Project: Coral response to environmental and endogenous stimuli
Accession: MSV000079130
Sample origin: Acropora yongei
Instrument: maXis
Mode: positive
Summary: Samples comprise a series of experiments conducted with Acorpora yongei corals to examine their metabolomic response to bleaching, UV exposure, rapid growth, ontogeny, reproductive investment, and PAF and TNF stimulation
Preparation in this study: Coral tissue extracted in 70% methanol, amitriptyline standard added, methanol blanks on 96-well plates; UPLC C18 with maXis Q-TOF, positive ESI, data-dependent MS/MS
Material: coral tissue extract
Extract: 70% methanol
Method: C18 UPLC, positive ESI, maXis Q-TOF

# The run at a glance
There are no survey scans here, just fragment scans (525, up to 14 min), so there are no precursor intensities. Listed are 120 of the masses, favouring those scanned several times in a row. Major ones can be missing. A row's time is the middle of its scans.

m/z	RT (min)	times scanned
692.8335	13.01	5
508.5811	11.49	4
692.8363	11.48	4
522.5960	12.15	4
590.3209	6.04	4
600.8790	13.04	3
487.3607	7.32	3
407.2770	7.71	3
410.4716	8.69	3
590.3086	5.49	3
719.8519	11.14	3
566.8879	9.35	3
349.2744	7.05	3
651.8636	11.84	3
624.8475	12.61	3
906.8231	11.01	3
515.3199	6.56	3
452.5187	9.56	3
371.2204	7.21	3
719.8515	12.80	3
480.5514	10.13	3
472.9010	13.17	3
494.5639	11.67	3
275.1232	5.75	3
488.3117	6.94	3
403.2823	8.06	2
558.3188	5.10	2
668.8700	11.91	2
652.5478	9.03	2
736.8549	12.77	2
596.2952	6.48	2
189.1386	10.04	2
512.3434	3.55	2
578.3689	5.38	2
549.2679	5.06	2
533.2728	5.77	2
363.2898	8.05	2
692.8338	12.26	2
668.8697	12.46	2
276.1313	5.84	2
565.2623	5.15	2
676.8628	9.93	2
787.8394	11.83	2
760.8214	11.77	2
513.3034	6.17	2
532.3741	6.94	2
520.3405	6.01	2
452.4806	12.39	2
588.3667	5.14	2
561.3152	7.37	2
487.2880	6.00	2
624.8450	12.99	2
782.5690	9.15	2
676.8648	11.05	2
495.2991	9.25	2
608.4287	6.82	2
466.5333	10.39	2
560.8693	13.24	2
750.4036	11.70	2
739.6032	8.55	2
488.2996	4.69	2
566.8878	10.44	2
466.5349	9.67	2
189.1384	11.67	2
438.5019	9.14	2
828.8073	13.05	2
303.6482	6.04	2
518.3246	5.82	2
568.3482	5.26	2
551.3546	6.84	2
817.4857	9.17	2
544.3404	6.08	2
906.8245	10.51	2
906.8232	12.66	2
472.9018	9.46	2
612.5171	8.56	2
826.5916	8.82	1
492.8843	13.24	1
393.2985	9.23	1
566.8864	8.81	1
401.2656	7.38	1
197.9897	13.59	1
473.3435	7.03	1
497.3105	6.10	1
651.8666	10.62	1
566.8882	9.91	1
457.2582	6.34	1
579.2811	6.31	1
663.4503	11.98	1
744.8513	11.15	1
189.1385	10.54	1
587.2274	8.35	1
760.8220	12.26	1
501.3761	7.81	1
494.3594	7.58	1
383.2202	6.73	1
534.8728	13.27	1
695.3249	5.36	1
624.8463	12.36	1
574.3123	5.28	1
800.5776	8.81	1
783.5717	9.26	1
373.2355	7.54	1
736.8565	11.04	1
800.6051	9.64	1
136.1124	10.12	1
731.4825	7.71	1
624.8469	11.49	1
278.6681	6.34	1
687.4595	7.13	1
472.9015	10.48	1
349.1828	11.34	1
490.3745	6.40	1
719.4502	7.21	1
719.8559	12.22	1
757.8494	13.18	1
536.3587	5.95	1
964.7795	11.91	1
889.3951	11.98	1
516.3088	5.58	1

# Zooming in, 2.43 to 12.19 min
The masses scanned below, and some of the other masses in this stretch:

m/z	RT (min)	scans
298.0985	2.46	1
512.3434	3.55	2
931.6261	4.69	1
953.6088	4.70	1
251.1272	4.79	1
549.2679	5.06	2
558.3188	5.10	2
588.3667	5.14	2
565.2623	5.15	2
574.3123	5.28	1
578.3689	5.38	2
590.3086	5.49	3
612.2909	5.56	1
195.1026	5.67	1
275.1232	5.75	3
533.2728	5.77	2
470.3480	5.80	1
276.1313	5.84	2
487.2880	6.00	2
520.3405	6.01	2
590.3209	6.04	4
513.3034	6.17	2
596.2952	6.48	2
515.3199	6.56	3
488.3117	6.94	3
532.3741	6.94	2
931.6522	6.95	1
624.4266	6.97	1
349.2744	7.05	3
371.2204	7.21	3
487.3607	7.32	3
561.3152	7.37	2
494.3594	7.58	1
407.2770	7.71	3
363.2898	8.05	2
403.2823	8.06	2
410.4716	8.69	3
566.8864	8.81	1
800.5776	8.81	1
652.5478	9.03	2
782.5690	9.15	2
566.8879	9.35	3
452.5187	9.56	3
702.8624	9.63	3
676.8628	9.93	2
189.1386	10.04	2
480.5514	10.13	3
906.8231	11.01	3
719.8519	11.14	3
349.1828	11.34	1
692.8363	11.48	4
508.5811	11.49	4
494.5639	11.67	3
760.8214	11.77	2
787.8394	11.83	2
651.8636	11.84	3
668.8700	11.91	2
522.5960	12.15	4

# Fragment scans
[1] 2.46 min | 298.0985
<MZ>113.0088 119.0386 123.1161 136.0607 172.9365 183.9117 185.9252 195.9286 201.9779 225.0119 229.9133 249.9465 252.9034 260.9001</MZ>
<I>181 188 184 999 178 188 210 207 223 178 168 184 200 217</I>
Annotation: The ion is C11H16N5O3S+. A better scan would help confirm this. Much of the strong signal is not assigned to this ion.

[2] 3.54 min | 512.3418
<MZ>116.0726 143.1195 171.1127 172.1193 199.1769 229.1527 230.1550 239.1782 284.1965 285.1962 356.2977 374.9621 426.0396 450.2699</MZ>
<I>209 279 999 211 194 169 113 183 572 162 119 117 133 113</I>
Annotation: Best ion formula, uncertain: C25H46N5O6+. A better scan would help confirm this. Confidence 0.71.
Annotated peaks:
  143.1195 C7H15N2O+
  171.1127 C8H15N2O2+
  172.1193 C6H14N5O+
  229.1527 C11H21N2O3+
  230.1550 C15H20NO+
  239.1782 C18H23+
  284.1965 C14H26N3O3+
  450.2699 C22H36N5O5+

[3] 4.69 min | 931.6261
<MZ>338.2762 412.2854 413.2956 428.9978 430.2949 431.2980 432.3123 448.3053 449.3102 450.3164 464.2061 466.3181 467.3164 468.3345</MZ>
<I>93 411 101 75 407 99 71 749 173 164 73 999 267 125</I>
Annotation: The ion is C52H87N2O12+. Confidence 1.00. Class: Steroids and steroid derivatives.
Annotated peaks:
  412.2854 C26H38NO3+
  413.2956 C29H37N2+
  430.2949 C26H40NO4+
  432.3123 C26H42NO4+
  448.3053 C26H42NO5+
  466.3181 C26H44NO6+
  468.3345 C26H46NO6+

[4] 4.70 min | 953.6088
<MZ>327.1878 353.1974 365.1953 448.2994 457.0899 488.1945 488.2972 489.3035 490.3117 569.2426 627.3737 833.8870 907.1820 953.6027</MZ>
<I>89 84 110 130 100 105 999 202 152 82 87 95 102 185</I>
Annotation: Best ion formula, uncertain: C52H86N2NaO12+. Confidence 0.89.
Annotated peaks:
  569.2426 C28H38N2NaO9+
  953.6027 C52H86N2NaO12+ (precursor)

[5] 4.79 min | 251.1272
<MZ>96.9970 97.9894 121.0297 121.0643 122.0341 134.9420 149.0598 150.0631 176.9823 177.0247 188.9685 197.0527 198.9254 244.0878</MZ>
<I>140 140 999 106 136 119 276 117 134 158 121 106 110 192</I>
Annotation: Best ion formula, uncertain: C14H19O4+. Much of the strong signal is not assigned to this ion.

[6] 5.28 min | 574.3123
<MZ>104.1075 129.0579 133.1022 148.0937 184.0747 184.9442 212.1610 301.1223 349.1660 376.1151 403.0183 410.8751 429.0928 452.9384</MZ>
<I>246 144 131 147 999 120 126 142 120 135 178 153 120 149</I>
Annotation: Best ion formula, uncertain: C28H49NO9P+. Confidence 0.54.
Candidates for C28H50NO10P [M+H-H2O]+, with the chance of each:
  2-(prostaglandin H2)-glycero-3-phosphocholine, CCCCCC(O)C=CC1C2CC(OO2)C1CC=CCCCC(=O)OC(CO)COP(=O)([O-])OCC[N+](C)(C)C, p=0.09
  2-(prostaglandin E2)-glycero-3-phosphocholine, CCCCCC(O)C=CC1C(O)CC(=O)C1CC=CCCCC(=O)OC(CO)COP(=O)([O-])OCC[N+](C)(C)C, p=0.08
  something else, p=0.83
Annotated peaks:
  104.1075 C5H14NO+
  133.1022 C10H13+
  376.1151 C15H23NO8P+ (loss of C13H26O)

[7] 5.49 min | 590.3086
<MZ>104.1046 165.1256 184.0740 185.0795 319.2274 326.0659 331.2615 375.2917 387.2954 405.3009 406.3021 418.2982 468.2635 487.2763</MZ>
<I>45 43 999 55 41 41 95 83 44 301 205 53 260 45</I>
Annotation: Likely the lipid PS 22:3 (C28H48NO10P, [M+H]+). A better scan would help confirm this. Confidence 0.74.
Annotated peaks:
  165.1256 C11H17O+
  319.2274 C20H31O3+
  326.0659 C10H17NO9P+
  331.2615 C22H35O2+
  375.2917 C24H39O3+
  405.3009 C25H41O4+ (loss of C3H8NO6P)
  418.2982 C25H40NO4+ (loss of C3H9O6P)

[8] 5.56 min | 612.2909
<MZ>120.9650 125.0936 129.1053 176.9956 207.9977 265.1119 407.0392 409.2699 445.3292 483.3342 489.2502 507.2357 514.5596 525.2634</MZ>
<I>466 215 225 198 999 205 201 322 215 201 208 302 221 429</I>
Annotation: Appears at about the same time as scan 7, and together they fit one molecule, C28H48NO10P, as [M+H]+ there and [M+Na]+ here. So this ion is probably C28H48NNaO10P+.
Annotated peaks:
  125.0936 C6H14NaO+
  207.9977 C3H8NNaO6P+
  445.3292 C26H46NaO4+ (loss of C2H2NO6P)

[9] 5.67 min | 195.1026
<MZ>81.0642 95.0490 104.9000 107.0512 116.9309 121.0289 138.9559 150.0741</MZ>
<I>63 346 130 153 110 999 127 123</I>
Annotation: C11H15O3+; most likely C11H14O3 as [M+H]+. No structure assigned. Confidence 0.76.
Candidates for C11H14O3 [M+H]+, with the chance of each:
  Isobutyl salicylate, CC(C)COC(=O)c1ccccc1O, p=0.13
  Butyl paraben, CCCCOC(=O)c1ccc(O)cc1, p=0.07
  Butyl salicylate, CCCCOC(=O)c1ccccc1O, p=0.04
  something else, p=0.76
Annotated peaks:
  95.0490 C6H7O+ (loss of C5H8O2)
  121.0289 C7H5O2+ (loss of C4H10O)

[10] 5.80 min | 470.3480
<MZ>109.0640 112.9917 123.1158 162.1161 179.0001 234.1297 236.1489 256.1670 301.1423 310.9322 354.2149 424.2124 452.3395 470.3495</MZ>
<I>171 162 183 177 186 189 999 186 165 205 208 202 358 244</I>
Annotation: Best ion formula, uncertain: C26H48NO6+. Much of the strong signal is not assigned to this ion.

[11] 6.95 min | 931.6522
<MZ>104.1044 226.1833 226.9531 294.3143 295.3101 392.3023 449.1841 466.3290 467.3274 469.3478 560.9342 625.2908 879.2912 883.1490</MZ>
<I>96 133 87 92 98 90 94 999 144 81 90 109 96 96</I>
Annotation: Likely the lipid LPE O-18:1 (C23H48NO6P, [2M+H]+). This ion alone may not settle the call. Confidence 0.87.
Annotated peaks:
  294.3143 C20H40N+
  295.3101 C19H39N2+
  392.3023 C20H42NO6+

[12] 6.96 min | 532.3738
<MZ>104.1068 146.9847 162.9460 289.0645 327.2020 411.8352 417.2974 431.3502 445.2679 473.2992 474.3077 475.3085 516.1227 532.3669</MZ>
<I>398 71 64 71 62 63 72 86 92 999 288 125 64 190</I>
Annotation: C26H56NNaO6P+; most likely C26H56NO6P as [M+Na]+. No structure assigned. Confidence 0.97. Class: Glycerophospholipids.
Annotated peaks:
  104.1068 C5H14NO+
  146.9847 C4H4O4P+
  445.2679 C21H43NaO6P+ (loss of C5H13N)
  473.2992 C23H47NaO6P+ (loss of C3H9N)

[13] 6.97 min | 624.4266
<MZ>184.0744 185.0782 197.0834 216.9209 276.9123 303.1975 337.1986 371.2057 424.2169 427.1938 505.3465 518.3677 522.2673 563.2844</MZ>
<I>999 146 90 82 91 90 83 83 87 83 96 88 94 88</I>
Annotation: Best ion formula, uncertain: C31H63NO9P+. This ion alone may not settle the call. Confidence 0.63.
Annotated peaks:
  303.1975 C19H27O3+

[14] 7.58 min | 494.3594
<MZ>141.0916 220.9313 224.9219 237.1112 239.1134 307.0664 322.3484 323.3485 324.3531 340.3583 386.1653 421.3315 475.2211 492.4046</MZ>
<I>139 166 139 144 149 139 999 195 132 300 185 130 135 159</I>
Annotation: The ion is C25H53NO6P+. A better scan would help confirm this.

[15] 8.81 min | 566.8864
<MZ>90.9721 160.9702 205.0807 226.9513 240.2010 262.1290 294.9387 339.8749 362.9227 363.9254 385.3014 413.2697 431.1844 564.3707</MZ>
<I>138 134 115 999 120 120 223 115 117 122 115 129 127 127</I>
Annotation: Likely salt cluster ion. A better scan would help confirm this. Confidence 0.69.

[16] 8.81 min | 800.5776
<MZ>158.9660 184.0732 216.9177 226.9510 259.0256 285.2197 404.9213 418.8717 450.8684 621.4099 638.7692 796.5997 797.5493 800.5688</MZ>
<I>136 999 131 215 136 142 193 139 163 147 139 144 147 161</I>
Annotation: Best ion formula, uncertain: C44H83NO9P+. A better scan would help confirm this.

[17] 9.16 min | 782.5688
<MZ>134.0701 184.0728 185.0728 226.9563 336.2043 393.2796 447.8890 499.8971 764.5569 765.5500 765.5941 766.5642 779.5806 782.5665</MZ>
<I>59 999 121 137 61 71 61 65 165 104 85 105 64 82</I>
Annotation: C44H81NO8P+; most likely C44H80NO8P as [M+H]+. No structure assigned. Confidence 0.96. Class: Glycerophospholipids.
Annotated peaks:
  184.0728 C5H15NO4P+
  764.5569 C44H79NO7P+ (loss of H2O)
  765.5500 C44H78O8P+ (loss of NH3)
  782.5665 C44H81NO8P+ (precursor)

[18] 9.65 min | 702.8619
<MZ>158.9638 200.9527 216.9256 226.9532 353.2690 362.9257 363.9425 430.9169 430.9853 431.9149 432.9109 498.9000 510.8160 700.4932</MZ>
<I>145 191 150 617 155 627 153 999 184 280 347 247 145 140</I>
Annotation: Likely salt cluster ion. A better scan would help confirm this. Confidence 0.78.

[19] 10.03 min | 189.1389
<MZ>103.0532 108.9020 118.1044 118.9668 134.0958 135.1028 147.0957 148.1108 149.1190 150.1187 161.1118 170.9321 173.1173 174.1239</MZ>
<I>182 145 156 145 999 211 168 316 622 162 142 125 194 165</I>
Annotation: The ion is C12H17N2+. Confidence 0.99.
Annotated peaks:
  103.0532 C8H7+ (loss of C4H10N2)
  134.0958 C9H12N+ (loss of C3H5N)
  148.1108 C10H14N+ (loss of C2H3N)

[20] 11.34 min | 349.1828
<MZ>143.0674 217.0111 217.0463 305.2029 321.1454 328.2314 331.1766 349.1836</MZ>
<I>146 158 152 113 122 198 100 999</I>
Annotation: Best ion formula, uncertain: C18H23F2N4O+.

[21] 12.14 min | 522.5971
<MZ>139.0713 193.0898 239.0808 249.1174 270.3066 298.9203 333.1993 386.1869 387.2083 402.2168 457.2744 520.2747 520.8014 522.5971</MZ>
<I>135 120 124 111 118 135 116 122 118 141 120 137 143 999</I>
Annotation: Best ion formula, uncertain: C36H76N+. A better scan would help confirm this. Much of the strong signal is not assigned to this ion.

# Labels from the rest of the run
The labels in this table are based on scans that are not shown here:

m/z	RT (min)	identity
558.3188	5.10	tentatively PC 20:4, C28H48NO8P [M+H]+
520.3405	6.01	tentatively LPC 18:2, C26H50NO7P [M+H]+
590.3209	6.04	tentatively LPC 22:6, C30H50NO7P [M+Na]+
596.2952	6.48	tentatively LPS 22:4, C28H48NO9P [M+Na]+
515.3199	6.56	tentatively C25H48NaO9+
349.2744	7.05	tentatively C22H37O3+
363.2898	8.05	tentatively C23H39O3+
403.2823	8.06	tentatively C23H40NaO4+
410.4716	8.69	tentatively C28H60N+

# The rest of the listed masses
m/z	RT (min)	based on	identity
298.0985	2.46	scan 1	probably C11H16N5O3S+ (the spectrum may be mixed)
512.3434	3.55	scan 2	tentatively C25H46N5O6+
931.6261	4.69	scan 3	C52H87N2O12+
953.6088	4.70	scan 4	tentatively C52H86N2NaO12+
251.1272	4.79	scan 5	tentatively C14H19O4+ (the spectrum may be mixed)
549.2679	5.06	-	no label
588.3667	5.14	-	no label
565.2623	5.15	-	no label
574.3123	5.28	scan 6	tentatively C28H49NO9P+
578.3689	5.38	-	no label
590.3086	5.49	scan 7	likely PS 22:3, C28H48NO10P [M+H]+
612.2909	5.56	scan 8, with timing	probably [M+Na]+ of the molecule that gives 590.3086 (likely PS 22:3)
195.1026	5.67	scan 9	probably C11H14O3 [M+H]+
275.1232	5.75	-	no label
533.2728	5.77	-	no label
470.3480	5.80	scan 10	tentatively C26H48NO6+ (the spectrum may be mixed)
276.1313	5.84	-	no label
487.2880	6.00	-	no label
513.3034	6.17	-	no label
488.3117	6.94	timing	probably [M+Na]+ of the molecule that gives 931.6522 (likely LPE O-18:1)
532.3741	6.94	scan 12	probably C26H56NO6P [M+Na]+
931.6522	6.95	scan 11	likely LPE O-18:1, C23H48NO6P [2M+H]+
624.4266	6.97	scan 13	tentatively C31H63NO9P+
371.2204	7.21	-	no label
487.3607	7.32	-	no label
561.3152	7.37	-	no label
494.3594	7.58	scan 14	probably C25H53NO6P+
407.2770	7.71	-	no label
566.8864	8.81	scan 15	probably a salt cluster ion
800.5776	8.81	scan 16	tentatively C44H83NO9P+
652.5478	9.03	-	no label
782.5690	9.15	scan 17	probably C44H80NO8P [M+H]+
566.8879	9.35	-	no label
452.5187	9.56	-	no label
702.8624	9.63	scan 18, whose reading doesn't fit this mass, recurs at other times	no label (perhaps background, or a peak's tail)
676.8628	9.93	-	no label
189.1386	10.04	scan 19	C12H17N2+
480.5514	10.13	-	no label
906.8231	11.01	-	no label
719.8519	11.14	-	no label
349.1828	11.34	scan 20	tentatively C18H23F2N4O+
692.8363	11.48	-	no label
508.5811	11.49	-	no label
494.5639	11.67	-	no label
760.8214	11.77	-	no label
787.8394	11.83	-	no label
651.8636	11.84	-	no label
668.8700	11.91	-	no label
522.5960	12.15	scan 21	tentatively C36H76N+ (the spectrum may be mixed)

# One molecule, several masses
- At 5.49 min, 2 masses probably come from one molecule, likely PS 22:3 (C28H48NO10P): 590.3086 [M+H]+ and 612.2909 [M+Na]+.
- At 6.95 min, 2 masses probably come from one molecule, likely LPE O-18:1 (C23H48NO6P): 931.6522 [2M+H]+ and 488.3117 [M+Na]+.